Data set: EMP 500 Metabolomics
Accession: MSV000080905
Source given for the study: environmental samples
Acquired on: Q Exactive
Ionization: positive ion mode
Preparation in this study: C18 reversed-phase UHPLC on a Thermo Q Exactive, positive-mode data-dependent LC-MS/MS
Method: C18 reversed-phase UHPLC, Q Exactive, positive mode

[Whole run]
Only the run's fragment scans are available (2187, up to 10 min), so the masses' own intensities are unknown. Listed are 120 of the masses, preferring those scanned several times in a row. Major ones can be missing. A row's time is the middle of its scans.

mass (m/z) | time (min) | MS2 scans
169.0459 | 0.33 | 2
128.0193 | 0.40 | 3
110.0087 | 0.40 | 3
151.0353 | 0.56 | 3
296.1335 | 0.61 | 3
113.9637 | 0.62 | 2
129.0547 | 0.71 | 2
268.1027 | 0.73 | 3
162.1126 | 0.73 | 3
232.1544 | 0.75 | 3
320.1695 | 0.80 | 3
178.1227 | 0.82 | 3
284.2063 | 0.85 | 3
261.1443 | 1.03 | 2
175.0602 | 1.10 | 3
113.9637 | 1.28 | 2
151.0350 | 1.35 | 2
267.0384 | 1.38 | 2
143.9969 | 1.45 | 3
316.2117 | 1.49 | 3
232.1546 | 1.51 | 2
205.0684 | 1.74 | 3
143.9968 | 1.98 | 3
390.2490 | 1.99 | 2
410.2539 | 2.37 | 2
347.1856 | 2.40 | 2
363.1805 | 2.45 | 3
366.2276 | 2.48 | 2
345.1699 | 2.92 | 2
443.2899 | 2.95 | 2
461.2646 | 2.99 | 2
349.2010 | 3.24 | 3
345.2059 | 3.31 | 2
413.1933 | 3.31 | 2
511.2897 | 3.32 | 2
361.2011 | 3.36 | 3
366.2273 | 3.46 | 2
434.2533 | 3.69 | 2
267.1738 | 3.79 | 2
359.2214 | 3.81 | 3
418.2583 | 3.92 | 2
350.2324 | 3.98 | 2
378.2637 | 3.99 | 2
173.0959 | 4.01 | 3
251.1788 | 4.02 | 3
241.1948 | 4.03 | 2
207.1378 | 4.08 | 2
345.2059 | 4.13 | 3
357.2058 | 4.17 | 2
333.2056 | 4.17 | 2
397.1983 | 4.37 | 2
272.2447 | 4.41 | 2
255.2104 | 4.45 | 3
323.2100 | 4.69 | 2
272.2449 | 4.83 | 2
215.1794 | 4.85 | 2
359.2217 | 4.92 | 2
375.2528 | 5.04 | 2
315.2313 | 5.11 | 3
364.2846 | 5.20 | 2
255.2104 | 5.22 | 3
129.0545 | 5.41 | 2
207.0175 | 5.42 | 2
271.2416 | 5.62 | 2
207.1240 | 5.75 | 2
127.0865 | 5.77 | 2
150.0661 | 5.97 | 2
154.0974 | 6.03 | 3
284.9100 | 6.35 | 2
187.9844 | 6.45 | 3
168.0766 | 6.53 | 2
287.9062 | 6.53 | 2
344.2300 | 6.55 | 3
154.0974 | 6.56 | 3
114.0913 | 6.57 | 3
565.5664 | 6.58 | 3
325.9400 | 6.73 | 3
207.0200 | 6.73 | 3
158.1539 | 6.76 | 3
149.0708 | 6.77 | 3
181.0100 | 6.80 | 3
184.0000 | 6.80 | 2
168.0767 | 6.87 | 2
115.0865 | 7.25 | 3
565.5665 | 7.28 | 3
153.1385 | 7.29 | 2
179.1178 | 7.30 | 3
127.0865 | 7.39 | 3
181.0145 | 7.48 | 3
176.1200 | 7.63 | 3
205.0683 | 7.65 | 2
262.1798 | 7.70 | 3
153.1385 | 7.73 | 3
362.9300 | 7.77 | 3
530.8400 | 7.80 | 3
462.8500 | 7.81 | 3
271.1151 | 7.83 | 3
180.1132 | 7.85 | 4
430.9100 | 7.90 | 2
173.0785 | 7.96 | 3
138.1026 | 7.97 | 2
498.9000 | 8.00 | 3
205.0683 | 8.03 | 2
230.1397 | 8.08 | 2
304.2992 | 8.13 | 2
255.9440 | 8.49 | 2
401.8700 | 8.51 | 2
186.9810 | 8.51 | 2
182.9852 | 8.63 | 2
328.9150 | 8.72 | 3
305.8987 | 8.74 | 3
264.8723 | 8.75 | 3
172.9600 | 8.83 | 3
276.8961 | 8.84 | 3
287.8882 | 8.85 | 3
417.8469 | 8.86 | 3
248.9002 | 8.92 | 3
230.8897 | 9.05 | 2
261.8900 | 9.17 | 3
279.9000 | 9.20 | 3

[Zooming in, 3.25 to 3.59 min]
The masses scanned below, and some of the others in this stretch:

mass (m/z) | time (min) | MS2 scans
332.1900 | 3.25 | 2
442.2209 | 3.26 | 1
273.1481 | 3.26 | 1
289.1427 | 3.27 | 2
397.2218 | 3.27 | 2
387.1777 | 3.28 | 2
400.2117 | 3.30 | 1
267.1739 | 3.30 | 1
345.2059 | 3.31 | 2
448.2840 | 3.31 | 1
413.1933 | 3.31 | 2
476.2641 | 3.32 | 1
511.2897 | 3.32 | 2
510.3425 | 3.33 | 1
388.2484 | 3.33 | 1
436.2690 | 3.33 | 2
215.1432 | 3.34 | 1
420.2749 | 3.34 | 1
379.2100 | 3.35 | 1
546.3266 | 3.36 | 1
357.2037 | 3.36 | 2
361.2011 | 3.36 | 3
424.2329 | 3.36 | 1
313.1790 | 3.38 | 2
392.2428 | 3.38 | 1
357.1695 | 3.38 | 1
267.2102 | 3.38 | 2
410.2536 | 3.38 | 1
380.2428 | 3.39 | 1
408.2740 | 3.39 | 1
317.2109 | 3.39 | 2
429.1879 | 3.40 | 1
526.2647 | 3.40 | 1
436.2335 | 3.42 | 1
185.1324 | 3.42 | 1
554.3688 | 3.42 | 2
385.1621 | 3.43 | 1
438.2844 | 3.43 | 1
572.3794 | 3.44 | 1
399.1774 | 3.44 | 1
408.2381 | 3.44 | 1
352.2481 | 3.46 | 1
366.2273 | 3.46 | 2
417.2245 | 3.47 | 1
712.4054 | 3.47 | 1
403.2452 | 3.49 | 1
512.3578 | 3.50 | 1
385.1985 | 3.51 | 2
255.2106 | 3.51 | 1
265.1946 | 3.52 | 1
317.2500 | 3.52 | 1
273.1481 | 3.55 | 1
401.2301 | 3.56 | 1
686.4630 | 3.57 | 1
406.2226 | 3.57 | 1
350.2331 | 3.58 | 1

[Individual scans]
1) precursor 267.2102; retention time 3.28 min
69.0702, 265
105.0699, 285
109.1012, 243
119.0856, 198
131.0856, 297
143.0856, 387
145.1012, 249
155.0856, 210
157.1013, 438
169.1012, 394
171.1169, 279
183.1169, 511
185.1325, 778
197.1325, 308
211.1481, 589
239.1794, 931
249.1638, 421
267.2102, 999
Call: The ion is C20H27+.
Peak formulas, by exact mass:
69.0702 = C5H9+
105.0699 = C8H9+
109.1012 = C8H13+
119.0856 = C9H11+
131.0856 = C10H11+
143.0856 = C11H11+
145.1012 = C11H13+
155.0856 = C12H11+
157.1013 = C12H13+
169.1012 = C13H13+
171.1169 = C13H15+
183.1169 = C14H15+
185.1325 = C14H17+
197.1325 = C15H17+
211.1481 = C16H19+
239.1794 = C18H23+
267.2102 = precursor

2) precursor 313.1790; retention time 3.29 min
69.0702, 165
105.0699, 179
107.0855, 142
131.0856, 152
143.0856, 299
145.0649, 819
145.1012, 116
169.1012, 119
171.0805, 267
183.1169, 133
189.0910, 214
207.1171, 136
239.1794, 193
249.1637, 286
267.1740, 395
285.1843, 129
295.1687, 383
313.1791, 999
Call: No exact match. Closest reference: 7-hydroxy-1,4a-dimethyl-9-oxo-7-propan-2-yl-2,3,4,4b,5,6,10,10a-octahydrophenanthrene-1-carboxylic acid, CC(C)C1(O)C=C2C(=O)CC3C(C)(C(=O)O)CCCC3(C)C2CC1 ([M+H-H2O]+ 317.2111), shifted by -4.0313 (-H4). Ion formula C20H25O3+. The link is tentative.
Peak formulas, by exact mass:
105.0699 = C8H9+
107.0855 = C8H11+
131.0856 = C10H11+
143.0856 = C11H11+
145.0649 = C10H9O+
145.1012 = C11H13+
169.1012 = C13H13+
171.0805 = C12H11O+
183.1169 = C14H15+
207.1171 = C16H15+
239.1794 = C18H23+
249.1637 = C19H21+
267.1740 = C19H23O+
295.1687 = C20H23O2+
313.1791 = precursor

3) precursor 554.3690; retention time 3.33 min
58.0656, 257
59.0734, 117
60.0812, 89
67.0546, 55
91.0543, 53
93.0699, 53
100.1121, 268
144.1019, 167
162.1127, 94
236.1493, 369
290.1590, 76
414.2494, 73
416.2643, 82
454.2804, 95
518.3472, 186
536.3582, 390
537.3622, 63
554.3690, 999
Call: Likely formula C30H51NO8 ([M+H]+, ion C30H52NO8+).
Peak formulas, by exact mass:
58.0656 = C3H8N+
60.0812 = C3H10N+
67.0546 = C5H7+
91.0543 = C7H7+
93.0699 = C7H9+
100.1121 = C6H14N+
144.1019 = C7H14NO2+
162.1127 = C7H16NO3+
236.1493 = C10H22NO5+
290.1590 = C13H24NO6+
414.2494 = C21H36NO7+
416.2643 = C21H38NO7+
454.2804 = C24H40NO7+
518.3472 = C30H48NO6+
536.3582 = C30H50NO7+
554.3690 = precursor

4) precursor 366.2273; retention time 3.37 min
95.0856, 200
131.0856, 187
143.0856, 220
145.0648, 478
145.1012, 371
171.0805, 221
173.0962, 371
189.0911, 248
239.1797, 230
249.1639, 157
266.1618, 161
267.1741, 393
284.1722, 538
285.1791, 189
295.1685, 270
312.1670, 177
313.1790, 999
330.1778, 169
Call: Likely formula C20H28O5 ([M+NH4]+, ion C20H32NO5+).
Peak formulas, by exact mass:
95.0856 = C7H11+
131.0856 = C10H11+
143.0856 = C11H11+
145.0648 = C10H9O+
145.1012 = C11H13+
171.0805 = C12H11O+
173.0962 = C12H13O+
189.0911 = C12H13O2+
239.1797 = C18H23+
249.1639 = C19H21+
267.1741 = C19H23O+
295.1685 = C20H23O2+
313.1790 = C20H25O3+

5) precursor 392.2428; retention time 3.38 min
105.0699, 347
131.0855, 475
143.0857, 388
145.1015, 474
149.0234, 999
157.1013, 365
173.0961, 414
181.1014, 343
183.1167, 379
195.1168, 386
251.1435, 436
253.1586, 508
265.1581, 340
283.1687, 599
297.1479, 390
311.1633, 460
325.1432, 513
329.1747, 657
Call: Tentative composition C22H34NO5+.
Peak formulas, by exact mass:
105.0699 = C8H9+
131.0855 = C10H11+
143.0857 = C11H11+
145.1015 = C11H13+
149.0234 = C8H5O3+
157.1013 = C12H13+
173.0961 = C12H13O+
181.1014 = C14H13+
183.1167 = C14H15+
195.1168 = C15H15+
265.1581 = C19H21O+
283.1687 = C19H23O2+
297.1479 = C19H21O3+
311.1633 = C20H23O3+
329.1747 = C20H25O4+

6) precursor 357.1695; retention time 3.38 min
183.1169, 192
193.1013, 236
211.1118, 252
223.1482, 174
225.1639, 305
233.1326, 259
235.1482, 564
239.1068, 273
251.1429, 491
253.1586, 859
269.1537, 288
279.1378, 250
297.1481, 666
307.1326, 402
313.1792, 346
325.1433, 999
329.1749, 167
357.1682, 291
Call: The ion is C21H25O5+.
Peak formulas, by exact mass:
183.1169 = C14H15+
193.1013 = C15H13+
211.1118 = C15H15O+
223.1482 = C17H19+
225.1639 = C17H21+
233.1326 = C18H17+
235.1482 = C18H19+
239.1068 = C16H15O2+
251.1429 = C18H19O+
253.1586 = C18H21O+
269.1537 = C18H21O2+
279.1378 = C19H19O2+
297.1481 = C19H21O3+
307.1326 = C20H19O3+
313.1792 = C20H25O3+
325.1433 = C20H21O4+
329.1749 = C20H25O4+
357.1682 = precursor

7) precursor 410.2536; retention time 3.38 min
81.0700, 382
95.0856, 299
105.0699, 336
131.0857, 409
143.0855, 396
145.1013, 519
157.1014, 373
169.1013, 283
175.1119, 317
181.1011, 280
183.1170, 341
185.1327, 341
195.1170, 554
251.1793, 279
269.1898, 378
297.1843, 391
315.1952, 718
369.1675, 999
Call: Likely formula C22H32O6 ([M+NH4]+, ion C22H36NO6+).
Peak formulas, by exact mass:
81.0700 = C6H9+
95.0856 = C7H11+
105.0699 = C8H9+
131.0857 = C10H11+
143.0855 = C11H11+
145.1013 = C11H13+
157.1014 = C12H13+
169.1013 = C13H13+
175.1119 = C12H15O+
181.1011 = C14H13+
183.1170 = C14H15+
185.1327 = C14H17+
195.1170 = C15H15+
251.1793 = C19H23+
269.1898 = C19H25O+
297.1843 = C20H25O2+
315.1952 = C20H27O3+

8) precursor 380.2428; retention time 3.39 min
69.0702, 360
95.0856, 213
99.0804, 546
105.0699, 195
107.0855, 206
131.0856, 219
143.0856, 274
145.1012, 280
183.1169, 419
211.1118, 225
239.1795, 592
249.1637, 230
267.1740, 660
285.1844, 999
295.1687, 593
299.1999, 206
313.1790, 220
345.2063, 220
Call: Likely formula C21H30O5 ([M+NH4]+, ion C21H34NO5+). Likely class: Prenol lipids.
Peak formulas, by exact mass:
69.0702 = C5H9+
95.0856 = C7H11+
99.0804 = C6H11O+
105.0699 = C8H9+
107.0855 = C8H11+
131.0856 = C10H11+
143.0856 = C11H11+
145.1012 = C11H13+
183.1169 = C14H15+
239.1795 = C18H23+
249.1637 = C19H21+
267.1740 = C19H23O+
285.1844 = C19H25O2+
295.1687 = C20H23O2+
299.1999 = C20H27O2+
313.1790 = C20H25O3+
345.2063 = C21H29O4+

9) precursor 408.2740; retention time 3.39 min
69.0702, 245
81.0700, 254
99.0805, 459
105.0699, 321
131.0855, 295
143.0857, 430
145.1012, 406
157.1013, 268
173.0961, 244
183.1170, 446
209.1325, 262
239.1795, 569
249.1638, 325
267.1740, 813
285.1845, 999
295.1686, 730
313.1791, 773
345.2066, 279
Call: Likely formula C23H34O5 ([M+NH4]+, ion C23H38NO5+).
Peak formulas, by exact mass:
69.0702 = C5H9+
81.0700 = C6H9+
99.0805 = C6H11O+
105.0699 = C8H9+
131.0855 = C10H11+
143.0857 = C11H11+
145.1012 = C11H13+
157.1013 = C12H13+
173.0961 = C12H13O+
183.1170 = C14H15+
209.1325 = C16H17+
295.1686 = C20H23O2+
313.1791 = C20H25O3+
345.2066 = C21H29O4+

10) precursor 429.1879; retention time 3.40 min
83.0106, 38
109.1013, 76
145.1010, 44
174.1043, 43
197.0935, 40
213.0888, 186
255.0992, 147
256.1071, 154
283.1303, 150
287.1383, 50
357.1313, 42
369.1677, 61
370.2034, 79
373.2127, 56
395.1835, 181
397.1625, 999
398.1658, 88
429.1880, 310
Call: Likely formula C22H30O7 ([M+Na]+, ion C22H30NaO7+).
Peak formulas, by exact mass:
109.1013 = C8H13+
145.1010 = C11H13+
213.0888 = C12H14NaO2+
255.0992 = C14H16NaO3+
256.1071 = C14H17NaO3+•
283.1303 = C16H20NaO3+
369.1677 = C20H26NaO5+
397.1625 = C21H26NaO6+
429.1880 = precursor

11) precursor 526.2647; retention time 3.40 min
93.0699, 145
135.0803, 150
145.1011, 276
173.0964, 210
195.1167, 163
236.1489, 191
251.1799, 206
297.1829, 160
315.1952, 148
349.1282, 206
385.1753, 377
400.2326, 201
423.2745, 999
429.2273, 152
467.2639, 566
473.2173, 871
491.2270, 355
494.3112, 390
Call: Tentative composition C26H40NO10+.
Peak formulas, by exact mass:
93.0699 = C7H9+
135.0803 = C9H11O+
145.1011 = C11H13+
173.0964 = C12H13O+
195.1167 = C15H15+
236.1489 = C10H22NO5+
251.1799 = C19H23+
315.1952 = C20H27O3+
349.1282 = C18H21O7+
385.1753 = C18H27NO8+•
400.2326 = C20H34NO7+
423.2745 = C24H39O6+
429.2273 = C25H33O6+
467.2639 = C25H39O8+
473.2173 = C26H33O8+
491.2270 = C26H35O9+

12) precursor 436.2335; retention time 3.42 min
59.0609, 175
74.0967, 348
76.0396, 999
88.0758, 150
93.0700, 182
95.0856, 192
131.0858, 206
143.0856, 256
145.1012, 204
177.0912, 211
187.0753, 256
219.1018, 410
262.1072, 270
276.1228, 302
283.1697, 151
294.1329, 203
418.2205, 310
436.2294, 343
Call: Tentative composition C23H34NO7+.
Peak formulas, by exact mass:
74.0967 = C4H12N+
76.0396 = C2H6NO2+
88.0758 = C4H10NO+
93.0700 = C7H9+
95.0856 = C7H11+
131.0858 = C10H11+
143.0856 = C11H11+
145.1012 = C11H13+
177.0912 = C11H13O2+
187.0753 = C12H11O2+
219.1018 = C13H15O3+
262.1072 = C14H16NO4+
276.1228 = C15H18NO4+
283.1697 = C19H23O2+
294.1329 = C15H20NO5+
418.2205 = C23H32NO6+
436.2294 = precursor

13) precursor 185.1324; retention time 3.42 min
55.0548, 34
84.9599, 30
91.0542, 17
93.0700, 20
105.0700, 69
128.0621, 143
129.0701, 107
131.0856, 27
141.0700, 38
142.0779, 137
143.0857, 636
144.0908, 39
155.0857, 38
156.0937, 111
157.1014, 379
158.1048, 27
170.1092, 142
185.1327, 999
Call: The ion is C14H17+.
Peak formulas, by exact mass:
55.0548 = C4H7+
105.0700 = C8H9+
128.0621 = C10H8+•
129.0701 = C10H9+
131.0856 = C10H11+
141.0700 = C11H9+
142.0779 = C11H10+•
143.0857 = C11H11+
155.0857 = C12H11+
156.0937 = C12H12+•
157.1014 = C12H13+
170.1092 = C13H14+•
185.1327 = precursor

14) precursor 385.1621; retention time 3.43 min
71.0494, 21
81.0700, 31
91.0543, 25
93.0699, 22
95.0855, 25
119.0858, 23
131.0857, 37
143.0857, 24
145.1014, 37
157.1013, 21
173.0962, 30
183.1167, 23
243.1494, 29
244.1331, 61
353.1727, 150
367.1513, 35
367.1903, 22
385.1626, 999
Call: Likely formula C20H26O6 ([M+Na]+, ion C20H26NaO6+).
Peak formulas, by exact mass:
71.0494 = C4H7O+
81.0700 = C6H9+
91.0543 = C7H7+
93.0699 = C7H9+
95.0855 = C7H11+
119.0858 = C9H11+
131.0857 = C10H11+
143.0857 = C11H11+
145.1014 = C11H13+
157.1013 = C12H13+
173.0962 = C12H13O+
183.1167 = C14H15+
367.1513 = C20H24NaO5+
385.1626 = precursor

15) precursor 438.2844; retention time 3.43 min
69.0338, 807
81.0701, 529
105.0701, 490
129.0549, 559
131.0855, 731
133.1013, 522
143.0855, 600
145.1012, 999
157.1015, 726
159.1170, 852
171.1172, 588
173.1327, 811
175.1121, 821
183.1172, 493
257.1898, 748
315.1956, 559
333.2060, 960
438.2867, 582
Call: The ion is C24H40NO6+.
Peak formulas, by exact mass:
69.0338 = C4H5O+
81.0701 = C6H9+
105.0701 = C8H9+
129.0549 = C6H9O3+
131.0855 = C10H11+
133.1013 = C10H13+
143.0855 = C11H11+
145.1012 = C11H13+
157.1015 = C12H13+
159.1170 = C12H15+
171.1172 = C13H15+
173.1327 = C13H17+
175.1121 = C12H15O+
183.1172 = C14H15+
257.1898 = C18H25O+
333.2060 = C20H29O4+
438.2867 = precursor

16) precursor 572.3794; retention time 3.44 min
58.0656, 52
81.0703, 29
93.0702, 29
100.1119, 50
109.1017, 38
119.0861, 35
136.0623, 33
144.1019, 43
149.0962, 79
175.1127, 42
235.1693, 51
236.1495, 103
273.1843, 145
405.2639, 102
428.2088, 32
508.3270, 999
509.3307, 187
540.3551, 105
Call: Tentative composition C30H54NO9+. A better scan would help confirm this.
Peak formulas, by exact mass:
149.0962 = C10H13O+
175.1127 = C12H15O+
235.1693 = C15H23O2+
236.1495 = C10H22NO5+
273.1843 = C18H25O2+
508.3270 = C28H46NO7+
540.3551 = C29H50NO8+

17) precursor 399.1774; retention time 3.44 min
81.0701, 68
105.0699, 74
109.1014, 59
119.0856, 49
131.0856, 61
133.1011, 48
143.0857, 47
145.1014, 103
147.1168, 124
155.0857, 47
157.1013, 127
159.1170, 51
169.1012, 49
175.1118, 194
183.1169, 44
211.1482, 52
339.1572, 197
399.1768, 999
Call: Tentative composition C21H28NaO6+.
Peak formulas, by exact mass:
81.0701 = C6H9+
105.0699 = C8H9+
109.1014 = C8H13+
119.0856 = C9H11+
131.0856 = C10H11+
133.1011 = C10H13+
143.0857 = C11H11+
145.1014 = C11H13+
147.1168 = C11H15+
155.0857 = C12H11+
157.1013 = C12H13+
159.1170 = C12H15+
169.1012 = C13H13+
175.1118 = C12H15O+
183.1169 = C14H15+
211.1482 = C16H19+
339.1572 = C19H24NaO4+
399.1768 = precursor

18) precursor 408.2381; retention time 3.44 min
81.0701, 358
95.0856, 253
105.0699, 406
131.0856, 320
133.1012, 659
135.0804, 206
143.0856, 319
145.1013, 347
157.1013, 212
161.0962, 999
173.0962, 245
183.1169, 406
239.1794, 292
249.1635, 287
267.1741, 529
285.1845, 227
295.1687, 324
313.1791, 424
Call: Likely formula C22H30O6 ([M+NH4]+, ion C22H34NO6+).
Peak formulas, by exact mass:
81.0701 = C6H9+
95.0856 = C7H11+
105.0699 = C8H9+
131.0856 = C10H11+
133.1012 = C10H13+
135.0804 = C9H11O+
143.0856 = C11H11+
145.1013 = C11H13+
157.1013 = C12H13+
161.0962 = C11H13O+
173.0962 = C12H13O+
183.1169 = C14H15+
239.1794 = C18H23+
249.1635 = C19H21+
267.1741 = C19H23O+
285.1845 = C19H25O2+
295.1687 = C20H23O2+
313.1791 = C20H25O3+

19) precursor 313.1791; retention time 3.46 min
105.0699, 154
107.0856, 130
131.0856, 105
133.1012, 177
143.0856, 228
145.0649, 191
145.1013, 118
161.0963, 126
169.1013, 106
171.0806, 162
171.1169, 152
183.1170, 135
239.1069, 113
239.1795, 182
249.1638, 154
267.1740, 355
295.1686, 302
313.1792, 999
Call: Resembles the [M+H-H2O]+ spectrum of 7-hydroxy-1,4a-dimethyl-9-oxo-7-propan-2-yl-2,3,4,4b,5,6,10,10a-octahydrophenanthrene-1-carboxylic acid (CC(C)C1(O)C=C2C(=O)CC3C(C)(C(=O)O)CCCC3(C)C2CC1, m/z 317.2111); the precursor differs by -H4. Ion formula C20H25O3+. The formula is firmer than the structure.
Peak formulas, by exact mass:
105.0699 = C8H9+
107.0856 = C8H11+
131.0856 = C10H11+
133.1012 = C10H13+
143.0856 = C11H11+
145.0649 = C10H9O+
145.1013 = C11H13+
161.0963 = C11H13O+
169.1013 = C13H13+
171.0806 = C12H11O+
171.1169 = C13H15+
183.1170 = C14H15+
239.1795 = C18H23+
249.1638 = C19H21+
267.1740 = C19H23O+
295.1686 = C20H23O2+
313.1792 = precursor

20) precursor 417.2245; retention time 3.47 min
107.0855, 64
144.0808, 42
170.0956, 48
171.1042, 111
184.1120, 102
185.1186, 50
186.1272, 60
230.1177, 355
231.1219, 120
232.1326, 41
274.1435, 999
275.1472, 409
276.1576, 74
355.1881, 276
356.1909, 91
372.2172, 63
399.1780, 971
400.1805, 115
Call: Tentative composition C22H34NaO6+. A better scan would help confirm this.

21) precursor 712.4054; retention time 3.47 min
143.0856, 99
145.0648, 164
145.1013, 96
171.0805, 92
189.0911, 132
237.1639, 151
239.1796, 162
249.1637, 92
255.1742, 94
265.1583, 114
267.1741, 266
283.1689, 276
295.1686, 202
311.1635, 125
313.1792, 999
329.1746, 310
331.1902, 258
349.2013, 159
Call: Tentative composition C40H58NO10+.
Peak formulas, by exact mass:
143.0856 = C11H11+
145.0648 = C10H9O+
145.1013 = C11H13+
171.0805 = C12H11O+
189.0911 = C12H13O2+
237.1639 = C18H21+
239.1796 = C18H23+
249.1637 = C19H21+
255.1742 = C18H23O+
265.1583 = C19H21O+
267.1741 = C19H23O+
283.1689 = C19H23O2+
295.1686 = C20H23O2+
311.1635 = C20H23O3+
313.1792 = C20H25O3+
329.1746 = C20H25O4+
331.1902 = C20H27O4+
349.2013 = C20H29O5+

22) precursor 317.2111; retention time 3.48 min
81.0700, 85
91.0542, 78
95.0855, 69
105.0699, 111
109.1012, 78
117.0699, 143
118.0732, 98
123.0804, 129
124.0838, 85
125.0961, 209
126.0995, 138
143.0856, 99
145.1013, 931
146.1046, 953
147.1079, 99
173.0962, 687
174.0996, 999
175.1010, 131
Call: The ion is C20H29O3+. Much of the strong signal is not assigned to this ion.

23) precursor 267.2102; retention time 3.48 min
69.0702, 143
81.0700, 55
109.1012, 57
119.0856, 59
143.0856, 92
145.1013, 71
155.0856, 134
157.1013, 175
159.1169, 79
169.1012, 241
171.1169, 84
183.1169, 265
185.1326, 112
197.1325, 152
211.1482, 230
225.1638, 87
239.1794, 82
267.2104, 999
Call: The ion is C20H27+.
Peak formulas, by exact mass:
69.0702 = C5H9+
81.0700 = C6H9+
109.1012 = C8H13+
119.0856 = C9H11+
143.0856 = C11H11+
145.1013 = C11H13+
155.0856 = C12H11+
157.1013 = C12H13+
159.1169 = C12H15+
169.1012 = C13H13+
171.1169 = C13H15+
183.1169 = C14H15+
185.1326 = C14H17+
197.1325 = C15H17+
211.1482 = C16H19+
225.1638 = C17H21+
239.1794 = C18H23+
267.2104 = precursor

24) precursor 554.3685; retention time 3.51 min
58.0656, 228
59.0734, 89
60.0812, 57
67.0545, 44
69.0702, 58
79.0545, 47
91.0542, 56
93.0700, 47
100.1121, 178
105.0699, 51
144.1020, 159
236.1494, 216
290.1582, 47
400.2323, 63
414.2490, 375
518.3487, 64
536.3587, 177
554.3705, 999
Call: Likely formula C30H51NO8 ([M+H]+, ion C30H52NO8+).
Peak formulas, by exact mass:
58.0656 = C3H8N+
60.0812 = C3H10N+
67.0545 = C5H7+
69.0702 = C5H9+
79.0545 = C6H7+
91.0542 = C7H7+
93.0700 = C7H9+
100.1121 = C6H14N+
105.0699 = C8H9+
144.1020 = C7H14NO2+
236.1494 = C10H22NO5+
400.2323 = C20H34NO7+
414.2490 = C21H36NO7+
518.3487 = C30H48NO6+
536.3587 = C30H50NO7+
554.3705 = precursor

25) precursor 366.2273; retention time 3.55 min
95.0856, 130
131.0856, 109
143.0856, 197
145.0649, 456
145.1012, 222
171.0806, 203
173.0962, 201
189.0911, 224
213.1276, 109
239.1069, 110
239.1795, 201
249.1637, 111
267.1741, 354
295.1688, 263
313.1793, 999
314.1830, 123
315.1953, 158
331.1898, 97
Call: Likely formula C20H28O5 ([M+NH4]+, ion C20H32NO5+).
Peak formulas, by exact mass:
95.0856 = C7H11+
131.0856 = C10H11+
143.0856 = C11H11+
145.0649 = C10H9O+
145.1012 = C11H13+
171.0806 = C12H11O+
173.0962 = C12H13O+
189.0911 = C12H13O2+
239.1795 = C18H23+
249.1637 = C19H21+
267.1741 = C19H23O+
295.1688 = C20H23O2+
313.1793 = C20H25O3+
331.1898 = C20H27O4+

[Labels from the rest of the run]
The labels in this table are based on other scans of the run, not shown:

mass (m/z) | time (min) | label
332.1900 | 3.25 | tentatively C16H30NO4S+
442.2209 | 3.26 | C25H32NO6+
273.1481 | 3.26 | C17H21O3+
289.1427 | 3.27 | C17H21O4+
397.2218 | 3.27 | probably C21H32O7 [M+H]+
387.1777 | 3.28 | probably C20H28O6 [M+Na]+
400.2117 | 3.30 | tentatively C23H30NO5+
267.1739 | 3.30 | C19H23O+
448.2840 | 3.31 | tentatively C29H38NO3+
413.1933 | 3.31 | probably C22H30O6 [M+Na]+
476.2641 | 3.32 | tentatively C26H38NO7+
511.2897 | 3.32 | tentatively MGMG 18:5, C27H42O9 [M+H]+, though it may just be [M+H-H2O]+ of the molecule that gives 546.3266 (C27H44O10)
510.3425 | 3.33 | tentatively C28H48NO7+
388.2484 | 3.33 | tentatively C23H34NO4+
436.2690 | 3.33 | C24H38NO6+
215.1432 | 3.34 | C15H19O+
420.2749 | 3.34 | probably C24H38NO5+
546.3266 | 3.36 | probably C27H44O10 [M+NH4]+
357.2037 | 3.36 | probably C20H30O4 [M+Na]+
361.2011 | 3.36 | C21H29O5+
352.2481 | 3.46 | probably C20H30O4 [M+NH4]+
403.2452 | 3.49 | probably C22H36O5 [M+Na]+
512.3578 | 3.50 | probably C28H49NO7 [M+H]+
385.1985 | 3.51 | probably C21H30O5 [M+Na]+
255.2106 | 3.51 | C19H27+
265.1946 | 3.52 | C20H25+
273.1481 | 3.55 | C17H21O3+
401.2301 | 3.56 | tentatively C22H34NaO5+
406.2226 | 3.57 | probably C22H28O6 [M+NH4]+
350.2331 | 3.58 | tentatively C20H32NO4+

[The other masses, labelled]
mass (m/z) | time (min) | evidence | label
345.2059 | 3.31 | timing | probably [M+H-H2O]+ of the molecule that gives 380.2428 (C21H30O5)
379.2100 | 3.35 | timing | probably [M+H-H2O]+ of the molecule that gives 397.2218 (C21H32O7)
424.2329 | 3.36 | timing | probably [M+NH4]+ of the molecule that gives 429.1879 (C22H30O7)
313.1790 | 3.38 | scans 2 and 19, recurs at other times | C20H25O3+ (perhaps background, or a peak's tail)
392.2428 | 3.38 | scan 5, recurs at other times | tentatively C22H34NO5+ (perhaps background, or a peak's tail)
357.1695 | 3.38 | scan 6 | C21H25O5+
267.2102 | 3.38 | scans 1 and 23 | C20H27+
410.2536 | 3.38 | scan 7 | probably C22H32O6 [M+NH4]+
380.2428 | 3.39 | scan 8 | probably C21H30O5 [M+NH4]+
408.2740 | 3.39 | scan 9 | probably C23H34O5 [M+NH4]+
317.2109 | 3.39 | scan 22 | probably C20H29O3+ (the spectrum may be mixed)
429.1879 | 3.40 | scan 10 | probably C22H30O7 [M+Na]+
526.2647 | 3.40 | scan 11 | tentatively C26H40NO10+
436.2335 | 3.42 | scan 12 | tentatively C23H34NO7+
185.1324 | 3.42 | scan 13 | C14H17+
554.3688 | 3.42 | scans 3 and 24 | probably C30H51NO8 [M+H]+
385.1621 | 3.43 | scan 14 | probably C20H26O6 [M+Na]+
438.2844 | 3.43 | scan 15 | C24H40NO6+
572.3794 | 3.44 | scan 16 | tentatively C30H54NO9+
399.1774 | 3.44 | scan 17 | tentatively C21H28NaO6+
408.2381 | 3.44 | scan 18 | probably C22H30O6 [M+NH4]+
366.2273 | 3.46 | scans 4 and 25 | probably C20H28O5 [M+NH4]+
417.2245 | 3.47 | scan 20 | tentatively C22H34NaO6+
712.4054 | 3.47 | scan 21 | tentatively C40H58NO10+
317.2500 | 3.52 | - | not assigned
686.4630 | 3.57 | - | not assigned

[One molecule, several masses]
- At 3.27 min, 2 masses probably come from one molecule, C21H32O7: 397.2218 [M+H]+ and 379.2100 [M+H-H2O]+.
- At 3.39 min, 2 masses probably come from one molecule, C21H30O5: 380.2428 [M+NH4]+ and 345.2059 [M+H-H2O]+.
- At 3.40 min, 2 masses probably come from one molecule, C22H30O7: 429.1879 [M+Na]+ and 424.2329 [M+NH4]+.